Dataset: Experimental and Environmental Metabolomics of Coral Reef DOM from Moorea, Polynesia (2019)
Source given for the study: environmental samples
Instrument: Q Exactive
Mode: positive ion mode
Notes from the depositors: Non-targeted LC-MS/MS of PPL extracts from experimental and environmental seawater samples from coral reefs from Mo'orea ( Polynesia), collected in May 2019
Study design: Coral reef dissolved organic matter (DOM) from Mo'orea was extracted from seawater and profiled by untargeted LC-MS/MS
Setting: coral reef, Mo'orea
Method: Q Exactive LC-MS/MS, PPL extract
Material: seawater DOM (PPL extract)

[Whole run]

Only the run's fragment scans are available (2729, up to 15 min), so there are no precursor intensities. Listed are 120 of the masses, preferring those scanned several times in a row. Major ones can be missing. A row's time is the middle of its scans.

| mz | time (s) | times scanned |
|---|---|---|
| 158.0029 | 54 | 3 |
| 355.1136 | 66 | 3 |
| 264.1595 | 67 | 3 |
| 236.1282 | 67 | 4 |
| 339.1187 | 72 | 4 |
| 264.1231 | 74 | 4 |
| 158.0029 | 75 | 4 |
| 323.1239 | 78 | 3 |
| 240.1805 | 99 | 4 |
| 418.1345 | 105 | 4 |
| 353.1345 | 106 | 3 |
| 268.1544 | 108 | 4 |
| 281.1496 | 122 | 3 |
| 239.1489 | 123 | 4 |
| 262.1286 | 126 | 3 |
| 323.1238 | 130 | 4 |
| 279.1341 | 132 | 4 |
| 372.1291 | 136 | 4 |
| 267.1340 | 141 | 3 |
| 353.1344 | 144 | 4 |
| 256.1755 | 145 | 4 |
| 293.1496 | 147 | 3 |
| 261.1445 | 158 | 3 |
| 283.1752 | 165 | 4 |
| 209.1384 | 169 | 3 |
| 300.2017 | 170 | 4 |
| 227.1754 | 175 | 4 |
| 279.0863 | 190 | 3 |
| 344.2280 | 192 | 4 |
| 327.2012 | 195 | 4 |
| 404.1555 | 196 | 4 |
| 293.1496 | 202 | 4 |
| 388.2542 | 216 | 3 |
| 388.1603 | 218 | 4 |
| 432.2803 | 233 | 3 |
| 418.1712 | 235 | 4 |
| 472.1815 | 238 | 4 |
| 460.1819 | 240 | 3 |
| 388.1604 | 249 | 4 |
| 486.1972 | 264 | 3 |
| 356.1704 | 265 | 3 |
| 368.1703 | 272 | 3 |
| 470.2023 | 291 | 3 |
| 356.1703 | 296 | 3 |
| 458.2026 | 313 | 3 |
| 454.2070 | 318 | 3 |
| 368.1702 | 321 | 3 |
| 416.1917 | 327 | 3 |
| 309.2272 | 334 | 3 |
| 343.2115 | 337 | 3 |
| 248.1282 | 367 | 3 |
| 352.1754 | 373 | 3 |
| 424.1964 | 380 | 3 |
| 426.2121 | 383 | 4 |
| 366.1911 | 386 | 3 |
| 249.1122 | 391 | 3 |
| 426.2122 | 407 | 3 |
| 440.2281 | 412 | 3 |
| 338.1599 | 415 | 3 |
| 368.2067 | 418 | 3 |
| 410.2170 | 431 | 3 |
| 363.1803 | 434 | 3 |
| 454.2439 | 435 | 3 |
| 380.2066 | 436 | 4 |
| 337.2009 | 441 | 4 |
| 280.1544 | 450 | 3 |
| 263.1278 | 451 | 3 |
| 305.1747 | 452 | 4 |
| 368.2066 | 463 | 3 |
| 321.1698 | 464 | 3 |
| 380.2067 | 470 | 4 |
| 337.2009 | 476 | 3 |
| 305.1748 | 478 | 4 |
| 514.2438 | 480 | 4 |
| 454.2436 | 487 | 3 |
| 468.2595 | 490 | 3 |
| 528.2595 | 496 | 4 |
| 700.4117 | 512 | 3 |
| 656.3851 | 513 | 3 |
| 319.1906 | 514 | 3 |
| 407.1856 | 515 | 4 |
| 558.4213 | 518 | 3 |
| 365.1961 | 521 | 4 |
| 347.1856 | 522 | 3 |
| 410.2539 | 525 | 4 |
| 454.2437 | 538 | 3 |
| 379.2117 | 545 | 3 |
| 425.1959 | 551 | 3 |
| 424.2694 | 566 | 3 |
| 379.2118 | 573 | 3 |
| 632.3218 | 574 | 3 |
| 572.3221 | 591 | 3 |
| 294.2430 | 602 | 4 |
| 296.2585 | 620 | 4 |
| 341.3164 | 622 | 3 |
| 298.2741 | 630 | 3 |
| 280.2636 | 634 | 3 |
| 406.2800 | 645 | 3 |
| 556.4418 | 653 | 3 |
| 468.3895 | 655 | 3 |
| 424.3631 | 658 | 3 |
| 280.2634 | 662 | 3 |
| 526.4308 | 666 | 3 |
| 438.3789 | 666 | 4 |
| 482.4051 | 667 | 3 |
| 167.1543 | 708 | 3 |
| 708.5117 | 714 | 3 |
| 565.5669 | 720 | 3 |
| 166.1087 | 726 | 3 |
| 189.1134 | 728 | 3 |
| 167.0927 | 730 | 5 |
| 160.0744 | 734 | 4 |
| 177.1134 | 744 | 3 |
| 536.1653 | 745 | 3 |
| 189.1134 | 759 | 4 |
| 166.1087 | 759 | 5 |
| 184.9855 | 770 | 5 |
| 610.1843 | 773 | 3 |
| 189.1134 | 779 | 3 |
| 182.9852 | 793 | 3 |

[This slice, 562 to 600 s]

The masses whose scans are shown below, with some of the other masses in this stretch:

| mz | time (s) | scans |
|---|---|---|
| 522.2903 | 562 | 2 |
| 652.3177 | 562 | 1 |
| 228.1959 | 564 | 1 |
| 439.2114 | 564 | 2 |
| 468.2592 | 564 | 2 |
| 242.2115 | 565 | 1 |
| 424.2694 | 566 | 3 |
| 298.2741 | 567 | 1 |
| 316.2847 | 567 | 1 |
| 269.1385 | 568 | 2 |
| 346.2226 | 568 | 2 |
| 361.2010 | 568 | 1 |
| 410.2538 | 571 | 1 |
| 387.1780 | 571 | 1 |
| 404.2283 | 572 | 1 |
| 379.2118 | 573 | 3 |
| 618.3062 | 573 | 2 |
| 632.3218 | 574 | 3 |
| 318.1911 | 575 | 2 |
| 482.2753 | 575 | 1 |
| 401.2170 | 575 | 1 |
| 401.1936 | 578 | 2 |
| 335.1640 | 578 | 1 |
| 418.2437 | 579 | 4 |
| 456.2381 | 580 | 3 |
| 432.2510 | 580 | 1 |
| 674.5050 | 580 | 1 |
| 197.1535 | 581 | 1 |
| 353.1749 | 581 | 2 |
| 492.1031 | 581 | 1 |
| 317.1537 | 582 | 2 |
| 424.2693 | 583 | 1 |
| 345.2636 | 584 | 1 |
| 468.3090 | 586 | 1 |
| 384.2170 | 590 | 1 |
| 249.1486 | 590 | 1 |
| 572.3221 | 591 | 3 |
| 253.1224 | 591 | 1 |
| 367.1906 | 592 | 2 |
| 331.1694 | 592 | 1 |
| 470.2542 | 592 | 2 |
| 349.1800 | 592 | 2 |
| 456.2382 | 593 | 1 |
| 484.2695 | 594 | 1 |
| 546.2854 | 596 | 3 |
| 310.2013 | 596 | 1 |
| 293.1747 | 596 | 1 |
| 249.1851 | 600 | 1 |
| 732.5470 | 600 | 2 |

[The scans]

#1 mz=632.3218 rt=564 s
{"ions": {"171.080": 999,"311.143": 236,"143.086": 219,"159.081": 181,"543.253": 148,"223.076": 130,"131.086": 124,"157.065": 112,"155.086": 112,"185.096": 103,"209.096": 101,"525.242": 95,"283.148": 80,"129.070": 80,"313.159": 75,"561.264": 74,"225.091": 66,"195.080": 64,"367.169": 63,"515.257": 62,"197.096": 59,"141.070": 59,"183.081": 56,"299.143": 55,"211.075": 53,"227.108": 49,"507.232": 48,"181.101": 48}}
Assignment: Ion C37H46NO8+, likely [M+NH4]+ of C37H42O8; structure open.
Peak assignments: 561.264 = C37H37O5+; 543.253 = C37H35O4+; 515.257 = C36H35O3+; 367.169 = C26H23O2+; 313.159 = C23H21O+; 311.143 = C23H19O+; 299.143 = C22H19O+; 283.148 = C22H19+; 225.091 = C15H13O2+; 223.076 = C15H11O2+; 211.075 = C14H11O2+; 209.096 = C15H13O+; 197.096 = C14H13O+; 195.080 = C14H11O+; 185.096 = C13H13O+; 183.081 = C13H11O+; 181.101 = C14H13+; 171.080 = C12H11O+; 159.081 = C11H11O+; 157.065 = C11H9O+; 155.086 = C12H11+; 143.086 = C11H11+; 141.070 = C11H9+; 131.086 = C10H11+; 129.070 = C10H9+

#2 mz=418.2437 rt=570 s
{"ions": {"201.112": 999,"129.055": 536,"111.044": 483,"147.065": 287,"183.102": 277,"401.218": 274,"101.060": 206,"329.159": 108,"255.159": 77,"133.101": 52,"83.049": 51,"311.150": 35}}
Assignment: Ion formula C20H36NO8+; adduct and structure open.
Peak assignments: 401.218 = C20H33O8+ loss of NH3; 329.159 = C16H25O7+ loss of C4H11NO; 255.159 = C14H23O4+; 201.112 = C10H17O4+; 183.102 = C10H15O3+; 147.065 = C6H11O4+; 133.101 = C10H13+; 129.055 = C6H9O3+; 111.044 = C6H7O2+; 101.060 = C5H9O2+; 83.049 = C5H7O+

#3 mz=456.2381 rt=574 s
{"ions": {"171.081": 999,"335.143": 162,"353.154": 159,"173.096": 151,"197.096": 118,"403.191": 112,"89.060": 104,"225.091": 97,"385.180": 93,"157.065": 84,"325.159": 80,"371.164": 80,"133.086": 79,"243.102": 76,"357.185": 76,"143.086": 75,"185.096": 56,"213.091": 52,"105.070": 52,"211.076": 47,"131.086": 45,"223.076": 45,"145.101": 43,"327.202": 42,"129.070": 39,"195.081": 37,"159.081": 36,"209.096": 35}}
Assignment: Ion formula C26H34NO6+; adduct and structure open.
Peak assignments: 403.191 = C26H27O4+ loss of 2 H2O + NH3; 385.180 = C26H25O3+; 371.164 = C25H23O3+; 357.185 = C25H25O2+; 353.154 = C25H21O2+; 325.159 = C24H21O+; 243.102 = C15H15O3+; 225.091 = C15H13O2+; 223.076 = C15H11O2+; 213.091 = C14H13O2+; 211.076 = C14H11O2+; 197.096 = C14H13O+; 185.096 = C13H13O+; 173.096 = C12H13O+; 171.081 = C12H11O+; 157.065 = C11H9O+; 145.101 = C11H13+; 143.086 = C11H11+; 131.086 = C10H11+; 105.070 = C8H9+

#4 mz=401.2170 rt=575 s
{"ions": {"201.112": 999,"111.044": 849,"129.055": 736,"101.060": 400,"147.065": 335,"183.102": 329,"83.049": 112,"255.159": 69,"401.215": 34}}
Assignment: Ion formula C20H33O8+; adduct and structure open. Class: Carboxylic acids and derivatives.
Peak assignments: 401.215 = C20H33O8+ precursor; 255.159 = C14H23O4+; 201.112 = C10H17O4+; 183.102 = C10H15O3+; 147.065 = C6H11O4+; 129.055 = C6H9O3+; 111.044 = C6H7O2+; 101.060 = C5H9O2+; 83.049 = C5H7O+

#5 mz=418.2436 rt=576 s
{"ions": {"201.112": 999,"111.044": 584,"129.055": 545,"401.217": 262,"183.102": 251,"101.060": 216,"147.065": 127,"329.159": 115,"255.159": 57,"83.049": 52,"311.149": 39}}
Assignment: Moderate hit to (AA-BD)2 cylic, O=C1CCCCC(=O)OCCCCOC(=O)CCCCC(=O)OCCCCO1; C20H32O8 as [M+NH4]+. The formula is firmer than the structure.
Peak assignments: 401.217 = C20H33O8+ loss of NH3; 255.159 = C14H23O4+; 201.112 = C10H17O4+; 183.102 = C10H15O3+; 147.065 = C6H11O4+; 129.055 = C6H9O3+; 111.044 = C6H7O2+; 101.060 = C5H9O2+; 83.049 = C5H7O+

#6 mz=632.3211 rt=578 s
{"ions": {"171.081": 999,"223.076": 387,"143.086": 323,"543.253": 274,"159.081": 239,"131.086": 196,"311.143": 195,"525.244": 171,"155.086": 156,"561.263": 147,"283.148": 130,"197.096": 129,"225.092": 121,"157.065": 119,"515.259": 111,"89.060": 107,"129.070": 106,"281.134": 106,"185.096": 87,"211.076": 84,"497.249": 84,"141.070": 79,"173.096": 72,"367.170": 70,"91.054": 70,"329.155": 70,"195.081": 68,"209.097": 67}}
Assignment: Ion C37H46NO8+, likely [M+NH4]+ of C37H42O8; structure open.
Peak assignments: 561.263 = C37H37O5+; 543.253 = C37H35O4+; 515.259 = C36H35O3+; 497.249 = C36H33O2+; 367.170 = C26H23O2+; 311.143 = C23H19O+; 283.148 = C22H19+; 225.092 = C15H13O2+; 223.076 = C15H11O2+; 211.076 = C14H11O2+; 209.097 = C15H13O+; 197.096 = C14H13O+; 195.081 = C14H11O+; 185.096 = C13H13O+; 173.096 = C12H13O+; 171.081 = C12H11O+; 159.081 = C11H11O+; 157.065 = C11H9O+; 155.086 = C12H11+; 143.086 = C11H11+; 141.070 = C11H9+; 131.086 = C10H11+; 129.070 = C10H9+; 91.054 = C7H7+

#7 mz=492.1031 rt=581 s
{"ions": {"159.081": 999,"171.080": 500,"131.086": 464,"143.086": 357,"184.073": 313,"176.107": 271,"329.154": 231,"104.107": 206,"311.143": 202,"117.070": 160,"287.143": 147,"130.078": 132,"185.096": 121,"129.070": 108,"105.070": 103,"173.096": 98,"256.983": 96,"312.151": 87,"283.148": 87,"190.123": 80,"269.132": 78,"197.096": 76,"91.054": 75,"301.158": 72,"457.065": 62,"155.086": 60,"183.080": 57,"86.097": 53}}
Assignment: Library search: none. Candidate ion formulas, none certain: C27H23ClNO4S+, score 0.09. By mass alone: 155.086 C12H11+, 143.086 C11H11+, 131.086 C10H11+, 129.070 C10H9+, 117.070 C9H9+, 105.070 C8H9+, 104.107 C5H14NO+, 91.054 C7H7+, 86.097 C5H12N+. Often a marker: 104.107 (choline); isomers are possible.

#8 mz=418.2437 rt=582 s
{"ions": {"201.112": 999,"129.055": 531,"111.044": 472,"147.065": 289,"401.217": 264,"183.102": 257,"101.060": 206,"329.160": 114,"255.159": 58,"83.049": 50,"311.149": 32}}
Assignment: Formula C20H32O8, ion [M+NH4]+. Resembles (AA-BD)2 cylic (O=C1CCCCC(=O)OCCCCOC(=O)CCCCC(=O)OCCCCO1) but not peak for peak; possibly an isomer.
Peak assignments: 401.217 = C20H33O8+ loss of NH3; 255.159 = C14H23O4+; 201.112 = C10H17O4+; 183.102 = C10H15O3+; 147.065 = C6H11O4+; 129.055 = C6H9O3+; 111.044 = C6H7O2+; 101.060 = C5H9O2+; 83.049 = C5H7O+

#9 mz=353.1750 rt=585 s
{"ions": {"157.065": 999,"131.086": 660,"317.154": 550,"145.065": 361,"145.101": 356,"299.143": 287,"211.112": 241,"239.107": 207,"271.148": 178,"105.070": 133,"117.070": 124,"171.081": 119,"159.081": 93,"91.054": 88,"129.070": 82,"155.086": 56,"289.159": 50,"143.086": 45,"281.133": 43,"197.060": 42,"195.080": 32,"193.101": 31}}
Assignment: Ion formula C22H25O4+; adduct and structure open.
Peak assignments: 317.154 = C22H21O2+ loss of 2 H2O; 299.143 = C22H19O+ loss of 3 H2O; 289.159 = C21H21O+ loss of CH2O2 + H2O; 281.133 = C22H17+; 271.148 = C21H19+; 239.107 = C16H15O2+; 211.112 = C15H15O+; 197.060 = C13H9O2+; 171.081 = C12H11O+; 159.081 = C11H11O+; 157.065 = C11H9O+; 155.086 = C12H11+; 145.101 = C11H13+; 145.065 = C10H9O+; 143.086 = C11H11+; 131.086 = C10H11+; 129.070 = C10H9+; 117.070 = C9H9+; 105.070 = C8H9+; 91.054 = C7H7+

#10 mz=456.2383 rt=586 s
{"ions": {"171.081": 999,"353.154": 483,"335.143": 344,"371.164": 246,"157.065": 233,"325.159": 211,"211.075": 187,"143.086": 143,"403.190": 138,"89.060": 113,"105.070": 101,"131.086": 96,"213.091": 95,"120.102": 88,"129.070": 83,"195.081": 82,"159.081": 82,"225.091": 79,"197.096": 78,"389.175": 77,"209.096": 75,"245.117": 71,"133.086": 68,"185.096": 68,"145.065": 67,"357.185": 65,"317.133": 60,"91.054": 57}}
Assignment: Ion C26H34NO6+, likely [M+NH4]+ of C26H30O6; structure open.
Peak assignments: 403.190 = C26H27O4+ loss of 2 H2O + NH3; 389.175 = C25H25O4+; 371.164 = C25H23O3+; 357.185 = C25H25O2+; 353.154 = C25H21O2+; 325.159 = C24H21O+; 245.117 = C15H17O3+; 225.091 = C15H13O2+; 213.091 = C14H13O2+; 211.075 = C14H11O2+; 209.096 = C15H13O+; 197.096 = C14H13O+; 195.081 = C14H11O+; 185.096 = C13H13O+; 171.081 = C12H11O+; 159.081 = C11H11O+; 157.065 = C11H9O+; 145.065 = C10H9O+; 143.086 = C11H11+; 131.086 = C10H11+; 129.070 = C10H9+; 105.070 = C8H9+; 91.054 = C7H7+

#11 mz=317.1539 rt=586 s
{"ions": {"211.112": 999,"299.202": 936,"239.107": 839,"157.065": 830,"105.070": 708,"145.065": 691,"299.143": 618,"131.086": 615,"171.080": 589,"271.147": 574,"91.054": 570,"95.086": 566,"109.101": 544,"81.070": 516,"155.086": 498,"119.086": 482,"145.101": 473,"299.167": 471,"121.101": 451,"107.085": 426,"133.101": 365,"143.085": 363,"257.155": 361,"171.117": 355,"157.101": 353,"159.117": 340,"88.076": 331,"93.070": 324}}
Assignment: Ion formula C22H21O2+; adduct and structure open. This ion alone may not settle the call.
Peak assignments: 299.143 = C22H19O+ loss of H2O; 239.107 = C16H15O2+ loss of C6H6; 211.112 = C15H15O+; 171.117 = C13H15+; 171.080 = C12H11O+; 159.117 = C12H15+; 157.101 = C12H13+; 157.065 = C11H9O+; 155.086 = C12H11+; 145.101 = C11H13+; 145.065 = C10H9O+; 143.085 = C11H11+; 133.101 = C10H13+; 131.086 = C10H11+; 121.101 = C9H13+; 119.086 = C9H11+; 109.101 = C8H13+; 107.085 = C8H11+; 105.070 = C8H9+; 95.086 = C7H11+; 93.070 = C7H9+; 91.054 = C7H7+; 81.070 = C6H9+

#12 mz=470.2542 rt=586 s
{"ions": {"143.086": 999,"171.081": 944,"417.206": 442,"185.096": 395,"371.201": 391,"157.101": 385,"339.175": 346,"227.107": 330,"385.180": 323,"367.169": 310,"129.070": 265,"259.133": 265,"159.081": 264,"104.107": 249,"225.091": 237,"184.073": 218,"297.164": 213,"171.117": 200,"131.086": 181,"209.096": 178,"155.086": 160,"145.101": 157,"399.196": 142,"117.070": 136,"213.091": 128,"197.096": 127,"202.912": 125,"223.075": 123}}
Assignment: Ion formula C27H36NO6+; adduct and structure open.
Peak assignments: 417.206 = C27H29O4+ loss of 2 H2O + NH3; 399.196 = C27H27O3+; 385.180 = C26H25O3+; 371.201 = C26H27O2+; 367.169 = C26H23O2+; 339.175 = C25H23O+; 259.133 = C16H19O3+; 227.107 = C15H15O2+; 225.091 = C15H13O2+; 223.075 = C15H11O2+; 213.091 = C14H13O2+; 209.096 = C15H13O+; 197.096 = C14H13O+; 185.096 = C13H13O+; 171.117 = C13H15+; 171.081 = C12H11O+; 159.081 = C11H11O+; 157.101 = C12H13+; 155.086 = C12H11+; 145.101 = C11H13+; 143.086 = C11H11+; 131.086 = C10H11+; 129.070 = C10H9+; 117.070 = C9H9+

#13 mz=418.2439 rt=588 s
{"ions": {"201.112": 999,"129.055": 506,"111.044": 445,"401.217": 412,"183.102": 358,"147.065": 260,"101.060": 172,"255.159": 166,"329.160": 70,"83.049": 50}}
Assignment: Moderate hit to (AA-BD)2 cylic, O=C1CCCCC(=O)OCCCCOC(=O)CCCCC(=O)OCCCCO1; C20H32O8 as [M+NH4]+. The formula is firmer than the structure.
Peak assignments: 401.217 = C20H33O8+ loss of NH3; 255.159 = C14H23O4+; 201.112 = C10H17O4+; 183.102 = C10H15O3+; 147.065 = C6H11O4+; 129.055 = C6H9O3+; 111.044 = C6H7O2+; 101.060 = C5H9O2+; 83.049 = C5H7O+

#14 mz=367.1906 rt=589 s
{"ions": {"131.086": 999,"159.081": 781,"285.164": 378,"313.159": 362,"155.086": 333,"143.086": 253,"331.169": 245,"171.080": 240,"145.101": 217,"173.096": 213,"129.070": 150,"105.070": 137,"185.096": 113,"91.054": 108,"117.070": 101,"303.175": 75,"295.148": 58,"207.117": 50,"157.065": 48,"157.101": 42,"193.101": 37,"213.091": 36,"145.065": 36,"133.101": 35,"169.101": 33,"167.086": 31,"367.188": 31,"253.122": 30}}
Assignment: Ion formula C23H27O4+; adduct and structure open.
Peak assignments: 367.188 = C23H27O4+ precursor; 331.169 = C23H23O2+ loss of 2 H2O; 313.159 = C23H21O+ loss of 3 H2O; 303.175 = C22H23O+ loss of CH2O2 + H2O; 295.148 = C23H19+; 285.164 = C22H21+; 207.117 = C16H15+; 185.096 = C13H13O+; 173.096 = C12H13O+; 171.080 = C12H11O+; 159.081 = C11H11O+; 157.101 = C12H13+; 157.065 = C11H9O+; 155.086 = C12H11+; 145.101 = C11H13+; 143.086 = C11H11+; 131.086 = C10H11+; 129.070 = C10H9+; 117.070 = C9H9+; 105.070 = C8H9+; 91.054 = C7H7+

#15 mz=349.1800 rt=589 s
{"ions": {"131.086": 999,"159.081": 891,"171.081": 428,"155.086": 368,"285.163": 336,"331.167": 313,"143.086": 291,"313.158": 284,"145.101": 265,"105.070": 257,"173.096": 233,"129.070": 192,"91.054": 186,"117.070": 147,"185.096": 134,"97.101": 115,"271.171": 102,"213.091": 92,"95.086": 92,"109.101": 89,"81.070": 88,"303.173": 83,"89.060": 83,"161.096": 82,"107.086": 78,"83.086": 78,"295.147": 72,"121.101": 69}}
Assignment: Ion formula C23H25O3+; adduct and structure open.
Peak assignments: 285.163 = C22H21+ loss of CH2O2 + H2O; 213.091 = C14H13O2+; 185.096 = C13H13O+; 173.096 = C12H13O+; 171.081 = C12H11O+; 161.096 = C11H13O+; 159.081 = C11H11O+; 155.086 = C12H11+; 145.101 = C11H13+; 143.086 = C11H11+; 131.086 = C10H11+; 129.070 = C10H9+; 121.101 = C9H13+; 117.070 = C9H9+; 109.101 = C8H13+; 107.086 = C8H11+; 105.070 = C8H9+; 97.101 = C7H13+; 95.086 = C7H11+; 91.054 = C7H7+; 83.086 = C6H11+; 81.070 = C6H9+

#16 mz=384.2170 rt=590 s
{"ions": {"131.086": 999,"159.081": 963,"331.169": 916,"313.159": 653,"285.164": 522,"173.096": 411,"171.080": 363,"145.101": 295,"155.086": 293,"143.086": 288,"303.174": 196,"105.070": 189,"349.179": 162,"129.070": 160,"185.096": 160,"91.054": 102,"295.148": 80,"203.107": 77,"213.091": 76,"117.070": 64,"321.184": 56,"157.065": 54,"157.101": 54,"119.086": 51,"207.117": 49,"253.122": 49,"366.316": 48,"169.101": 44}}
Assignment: Ion C23H30NO4+, likely [M+NH4]+ of C23H26O4; structure open.
Peak assignments: 331.169 = C23H23O2+ loss of 2 H2O + NH3; 313.159 = C23H21O+; 303.174 = C22H23O+; 295.148 = C23H19+; 285.164 = C22H21+; 253.122 = C17H17O2+; 213.091 = C14H13O2+; 207.117 = C16H15+; 203.107 = C13H15O2+; 185.096 = C13H13O+; 173.096 = C12H13O+; 171.080 = C12H11O+; 169.101 = C13H13+; 159.081 = C11H11O+; 157.101 = C12H13+; 157.065 = C11H9O+; 155.086 = C12H11+; 145.101 = C11H13+; 143.086 = C11H11+; 131.086 = C10H11+; 129.070 = C10H9+; 119.086 = C9H11+; 117.070 = C9H9+; 105.070 = C8H9+; 91.054 = C7H7+

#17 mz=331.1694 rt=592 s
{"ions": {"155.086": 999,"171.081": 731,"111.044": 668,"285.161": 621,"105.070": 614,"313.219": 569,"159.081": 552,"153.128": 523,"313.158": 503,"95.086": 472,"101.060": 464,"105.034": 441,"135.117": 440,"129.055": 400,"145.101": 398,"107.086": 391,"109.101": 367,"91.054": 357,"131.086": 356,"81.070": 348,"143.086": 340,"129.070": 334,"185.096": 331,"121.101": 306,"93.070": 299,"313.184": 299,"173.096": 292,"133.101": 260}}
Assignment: Appears at about the same time as scan 16, and the two masses fit one molecule, C23H26O4, as [M+NH4]+ there and [M+H-2H2O]+ here. That would make the ion C23H23O2+.
Peak assignments: 313.158 = C23H21O+ loss of H2O; 185.096 = C13H13O+; 173.096 = C12H13O+; 171.081 = C12H11O+; 159.081 = C11H11O+; 155.086 = C12H11+; 145.101 = C11H13+; 143.086 = C11H11+; 135.117 = C10H15+; 133.101 = C10H13+; 131.086 = C10H11+; 129.070 = C10H9+; 121.101 = C9H13+; 111.044 = C6H7O2+; 109.101 = C8H13+; 107.086 = C8H11+; 105.070 = C8H9+; 105.034 = C7H5O+; 101.060 = C5H9O2+; 95.086 = C7H11+; 93.070 = C7H9+; 91.054 = C7H7+; 81.070 = C6H9+

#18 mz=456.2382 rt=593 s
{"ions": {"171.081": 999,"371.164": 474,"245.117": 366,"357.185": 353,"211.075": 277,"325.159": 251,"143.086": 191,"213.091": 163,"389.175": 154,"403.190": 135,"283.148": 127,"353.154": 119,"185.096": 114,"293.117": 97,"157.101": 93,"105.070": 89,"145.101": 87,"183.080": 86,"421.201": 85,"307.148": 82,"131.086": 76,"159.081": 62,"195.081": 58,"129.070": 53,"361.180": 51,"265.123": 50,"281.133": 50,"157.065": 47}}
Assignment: Ion C26H34NO6+, likely [M+NH4]+ of C26H30O6; structure open.
Peak assignments: 421.201 = C26H29O5+ loss of H2O + NH3; 403.190 = C26H27O4+ loss of 2 H2O + NH3; 389.175 = C25H25O4+; 371.164 = C25H23O3+; 361.180 = C24H25O3+; 357.185 = C25H25O2+; 353.154 = C25H21O2+; 325.159 = C24H21O+; 307.148 = C24H19+; 293.117 = C19H17O3+; 265.123 = C18H17O2+; 245.117 = C15H17O3+; 213.091 = C14H13O2+; 211.075 = C14H11O2+; 195.081 = C14H11O+; 185.096 = C13H13O+; 183.080 = C13H11O+; 171.081 = C12H11O+; 159.081 = C11H11O+; 157.101 = C12H13+; 157.065 = C11H9O+; 145.101 = C11H13+; 143.086 = C11H11+; 131.086 = C10H11+; 129.070 = C10H9+; 105.070 = C8H9+

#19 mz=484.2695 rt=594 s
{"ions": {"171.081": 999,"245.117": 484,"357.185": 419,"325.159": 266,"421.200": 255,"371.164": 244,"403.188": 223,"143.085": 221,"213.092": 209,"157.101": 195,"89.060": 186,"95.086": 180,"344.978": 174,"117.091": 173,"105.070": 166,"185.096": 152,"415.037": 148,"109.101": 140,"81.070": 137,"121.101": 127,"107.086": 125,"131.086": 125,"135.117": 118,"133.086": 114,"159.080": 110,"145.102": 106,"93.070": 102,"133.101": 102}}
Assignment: Ion C28H38NO6+, likely [M+NH4]+ of C28H34O6; structure open.
Peak assignments: 421.200 = C26H29O5+; 371.164 = C25H23O3+; 357.185 = C25H25O2+; 245.117 = C15H17O3+; 213.092 = C14H13O2+; 185.096 = C13H13O+; 171.081 = C12H11O+; 159.080 = C11H11O+; 157.101 = C12H13+; 145.102 = C11H13+; 143.085 = C11H11+; 135.117 = C10H15+; 133.101 = C10H13+; 131.086 = C10H11+; 121.101 = C9H13+; 117.091 = C6H13O2+; 109.101 = C8H13+; 107.086 = C8H11+; 105.070 = C8H9+; 95.086 = C7H11+; 93.070 = C7H9+; 81.070 = C6H9+

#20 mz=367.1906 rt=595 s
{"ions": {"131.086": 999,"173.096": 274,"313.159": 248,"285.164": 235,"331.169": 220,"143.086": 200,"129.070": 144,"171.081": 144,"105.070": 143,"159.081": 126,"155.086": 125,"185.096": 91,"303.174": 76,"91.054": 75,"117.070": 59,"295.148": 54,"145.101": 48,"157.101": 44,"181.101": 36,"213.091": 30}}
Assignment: Appears at about the same time as scan 16, and the two masses fit one molecule, C23H26O4, as [M+NH4]+ there and [M+H]+ here. That would make the ion C23H27O4+.
Peak assignments: 331.169 = C23H23O2+ loss of 2 H2O; 313.159 = C23H21O+ loss of 3 H2O; 303.174 = C22H23O+ loss of CH2O2 + H2O; 295.148 = C23H19+; 285.164 = C22H21+; 185.096 = C13H13O+; 173.096 = C12H13O+; 171.081 = C12H11O+; 159.081 = C11H11O+; 157.101 = C12H13+; 155.086 = C12H11+; 145.101 = C11H13+; 143.086 = C11H11+; 131.086 = C10H11+; 129.070 = C10H9+; 117.070 = C9H9+; 105.070 = C8H9+; 91.054 = C7H7+

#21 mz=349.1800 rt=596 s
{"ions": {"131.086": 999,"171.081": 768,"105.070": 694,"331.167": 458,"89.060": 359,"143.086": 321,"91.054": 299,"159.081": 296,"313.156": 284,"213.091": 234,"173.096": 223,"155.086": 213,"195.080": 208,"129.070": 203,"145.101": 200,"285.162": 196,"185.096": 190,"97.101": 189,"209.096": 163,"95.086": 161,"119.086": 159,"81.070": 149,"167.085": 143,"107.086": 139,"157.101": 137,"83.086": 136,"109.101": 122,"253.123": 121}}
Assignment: Appears at about the same time as scan 16, and the two masses fit one molecule, C23H26O4, as [M+NH4]+ there and [M+H-H2O]+ here. That would make the ion C23H25O3+.
Peak assignments: 253.123 = C17H17O2+ loss of C6H8O; 213.091 = C14H13O2+; 209.096 = C15H13O+; 195.080 = C14H11O+; 185.096 = C13H13O+; 173.096 = C12H13O+; 171.081 = C12H11O+; 167.085 = C13H11+; 159.081 = C11H11O+; 157.101 = C12H13+; 155.086 = C12H11+; 145.101 = C11H13+; 143.086 = C11H11+; 131.086 = C10H11+; 129.070 = C10H9+; 119.086 = C9H11+; 109.101 = C8H13+; 107.086 = C8H11+; 105.070 = C8H9+; 97.101 = C7H13+; 95.086 = C7H11+; 91.054 = C7H7+; 83.086 = C6H11+; 81.070 = C6H9+

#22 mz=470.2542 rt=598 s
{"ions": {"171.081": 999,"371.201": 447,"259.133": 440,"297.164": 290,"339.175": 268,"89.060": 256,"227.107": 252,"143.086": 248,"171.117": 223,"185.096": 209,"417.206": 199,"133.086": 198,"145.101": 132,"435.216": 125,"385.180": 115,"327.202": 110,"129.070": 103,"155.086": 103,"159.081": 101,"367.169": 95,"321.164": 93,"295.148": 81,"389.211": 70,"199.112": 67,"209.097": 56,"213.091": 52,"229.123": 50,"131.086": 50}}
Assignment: Ion C27H36NO6+, likely [M+NH4]+ of C27H32O6; structure open.
Peak assignments: 435.216 = C27H31O5+ loss of H2O + NH3; 417.206 = C27H29O4+ loss of 2 H2O + NH3; 389.211 = C26H29O3+; 385.180 = C26H25O3+; 371.201 = C26H27O2+; 367.169 = C26H23O2+; 339.175 = C25H23O+; 321.164 = C25H21+; 259.133 = C16H19O3+; 229.123 = C15H17O2+; 227.107 = C15H15O2+; 213.091 = C14H13O2+; 209.097 = C15H13O+; 199.112 = C14H15O+; 185.096 = C13H13O+; 171.117 = C13H15+; 171.081 = C12H11O+; 159.081 = C11H11O+; 155.086 = C12H11+; 145.101 = C11H13+; 143.086 = C11H11+; 131.086 = C10H11+; 129.070 = C10H9+

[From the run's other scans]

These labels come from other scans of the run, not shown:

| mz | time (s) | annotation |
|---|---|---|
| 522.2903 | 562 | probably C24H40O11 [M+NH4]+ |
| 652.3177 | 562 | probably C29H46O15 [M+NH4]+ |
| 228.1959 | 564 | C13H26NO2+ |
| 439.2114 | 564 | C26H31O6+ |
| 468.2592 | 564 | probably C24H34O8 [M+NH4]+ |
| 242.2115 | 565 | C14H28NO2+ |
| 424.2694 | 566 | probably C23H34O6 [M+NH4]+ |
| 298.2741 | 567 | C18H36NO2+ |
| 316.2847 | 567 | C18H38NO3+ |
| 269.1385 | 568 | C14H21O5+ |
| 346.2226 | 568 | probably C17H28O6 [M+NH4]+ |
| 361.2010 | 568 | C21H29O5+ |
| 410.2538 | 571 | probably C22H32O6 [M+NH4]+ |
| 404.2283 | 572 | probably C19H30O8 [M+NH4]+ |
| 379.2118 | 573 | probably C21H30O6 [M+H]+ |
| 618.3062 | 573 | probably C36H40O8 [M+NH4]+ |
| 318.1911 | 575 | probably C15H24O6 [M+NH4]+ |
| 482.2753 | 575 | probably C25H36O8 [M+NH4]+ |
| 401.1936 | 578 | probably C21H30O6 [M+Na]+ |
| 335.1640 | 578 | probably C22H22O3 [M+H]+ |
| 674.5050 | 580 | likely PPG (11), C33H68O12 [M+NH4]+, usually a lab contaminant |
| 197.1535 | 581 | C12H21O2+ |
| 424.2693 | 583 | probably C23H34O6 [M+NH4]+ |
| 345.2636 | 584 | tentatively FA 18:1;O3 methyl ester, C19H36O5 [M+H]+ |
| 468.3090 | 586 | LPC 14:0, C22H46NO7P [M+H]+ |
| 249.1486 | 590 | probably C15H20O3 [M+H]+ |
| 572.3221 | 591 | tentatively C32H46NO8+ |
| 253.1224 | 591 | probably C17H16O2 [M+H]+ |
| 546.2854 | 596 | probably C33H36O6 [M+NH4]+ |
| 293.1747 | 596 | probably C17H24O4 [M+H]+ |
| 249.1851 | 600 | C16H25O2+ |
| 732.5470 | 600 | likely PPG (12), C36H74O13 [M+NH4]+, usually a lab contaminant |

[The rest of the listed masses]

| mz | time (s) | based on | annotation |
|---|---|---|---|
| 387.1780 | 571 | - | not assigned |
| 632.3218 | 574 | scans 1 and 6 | probably C37H42O8 [M+NH4]+ |
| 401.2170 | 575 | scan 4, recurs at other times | C20H33O8+ (perhaps background, or a peak's tail) |
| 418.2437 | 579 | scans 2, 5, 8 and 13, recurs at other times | tentatively (AA-BD)2 cylic or an isomer, C20H32O8 [M+NH4]+, usually a lab contaminant (perhaps background, or a peak's tail) |
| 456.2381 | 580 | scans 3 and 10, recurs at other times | probably C26H30O6 [M+NH4]+ (perhaps background, or a peak's tail) |
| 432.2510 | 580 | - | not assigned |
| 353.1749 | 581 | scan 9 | C22H25O4+ |
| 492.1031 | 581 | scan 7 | not assigned |
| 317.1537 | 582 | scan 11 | probably C22H21O2+ |
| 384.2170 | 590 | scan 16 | probably C23H26O4 [M+NH4]+ |
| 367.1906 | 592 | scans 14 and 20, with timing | probably [M+H]+ of the molecule that gives 384.2170 (C23H26O4) |
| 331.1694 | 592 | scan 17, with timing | probably [M+H-2H2O]+ of the molecule that gives 384.2170 (C23H26O4) |
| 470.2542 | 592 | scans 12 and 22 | probably C27H32O6 [M+NH4]+ |
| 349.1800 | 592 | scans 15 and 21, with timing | probably [M+H-H2O]+ of the molecule that gives 384.2170 (C23H26O4) |
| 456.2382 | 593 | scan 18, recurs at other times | probably C26H30O6 [M+NH4]+ (perhaps background, or a peak's tail) |
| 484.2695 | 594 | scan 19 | probably C28H34O6 [M+NH4]+ |
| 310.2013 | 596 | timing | probably [M+NH4]+ of the molecule that gives 293.1747 (C17H24O4) |

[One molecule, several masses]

- At 590 s, 4 masses probably come from one molecule, C23H26O4: 384.2170 [M+NH4]+, 367.1906 [M+H]+, 349.1800 [M+H-H2O]+ and 331.1694 [M+H-2H2O]+.
- At 596 s, 2 masses probably come from one molecule, C17H24O4: 293.1747 [M+H]+ and 310.2013 [M+NH4]+.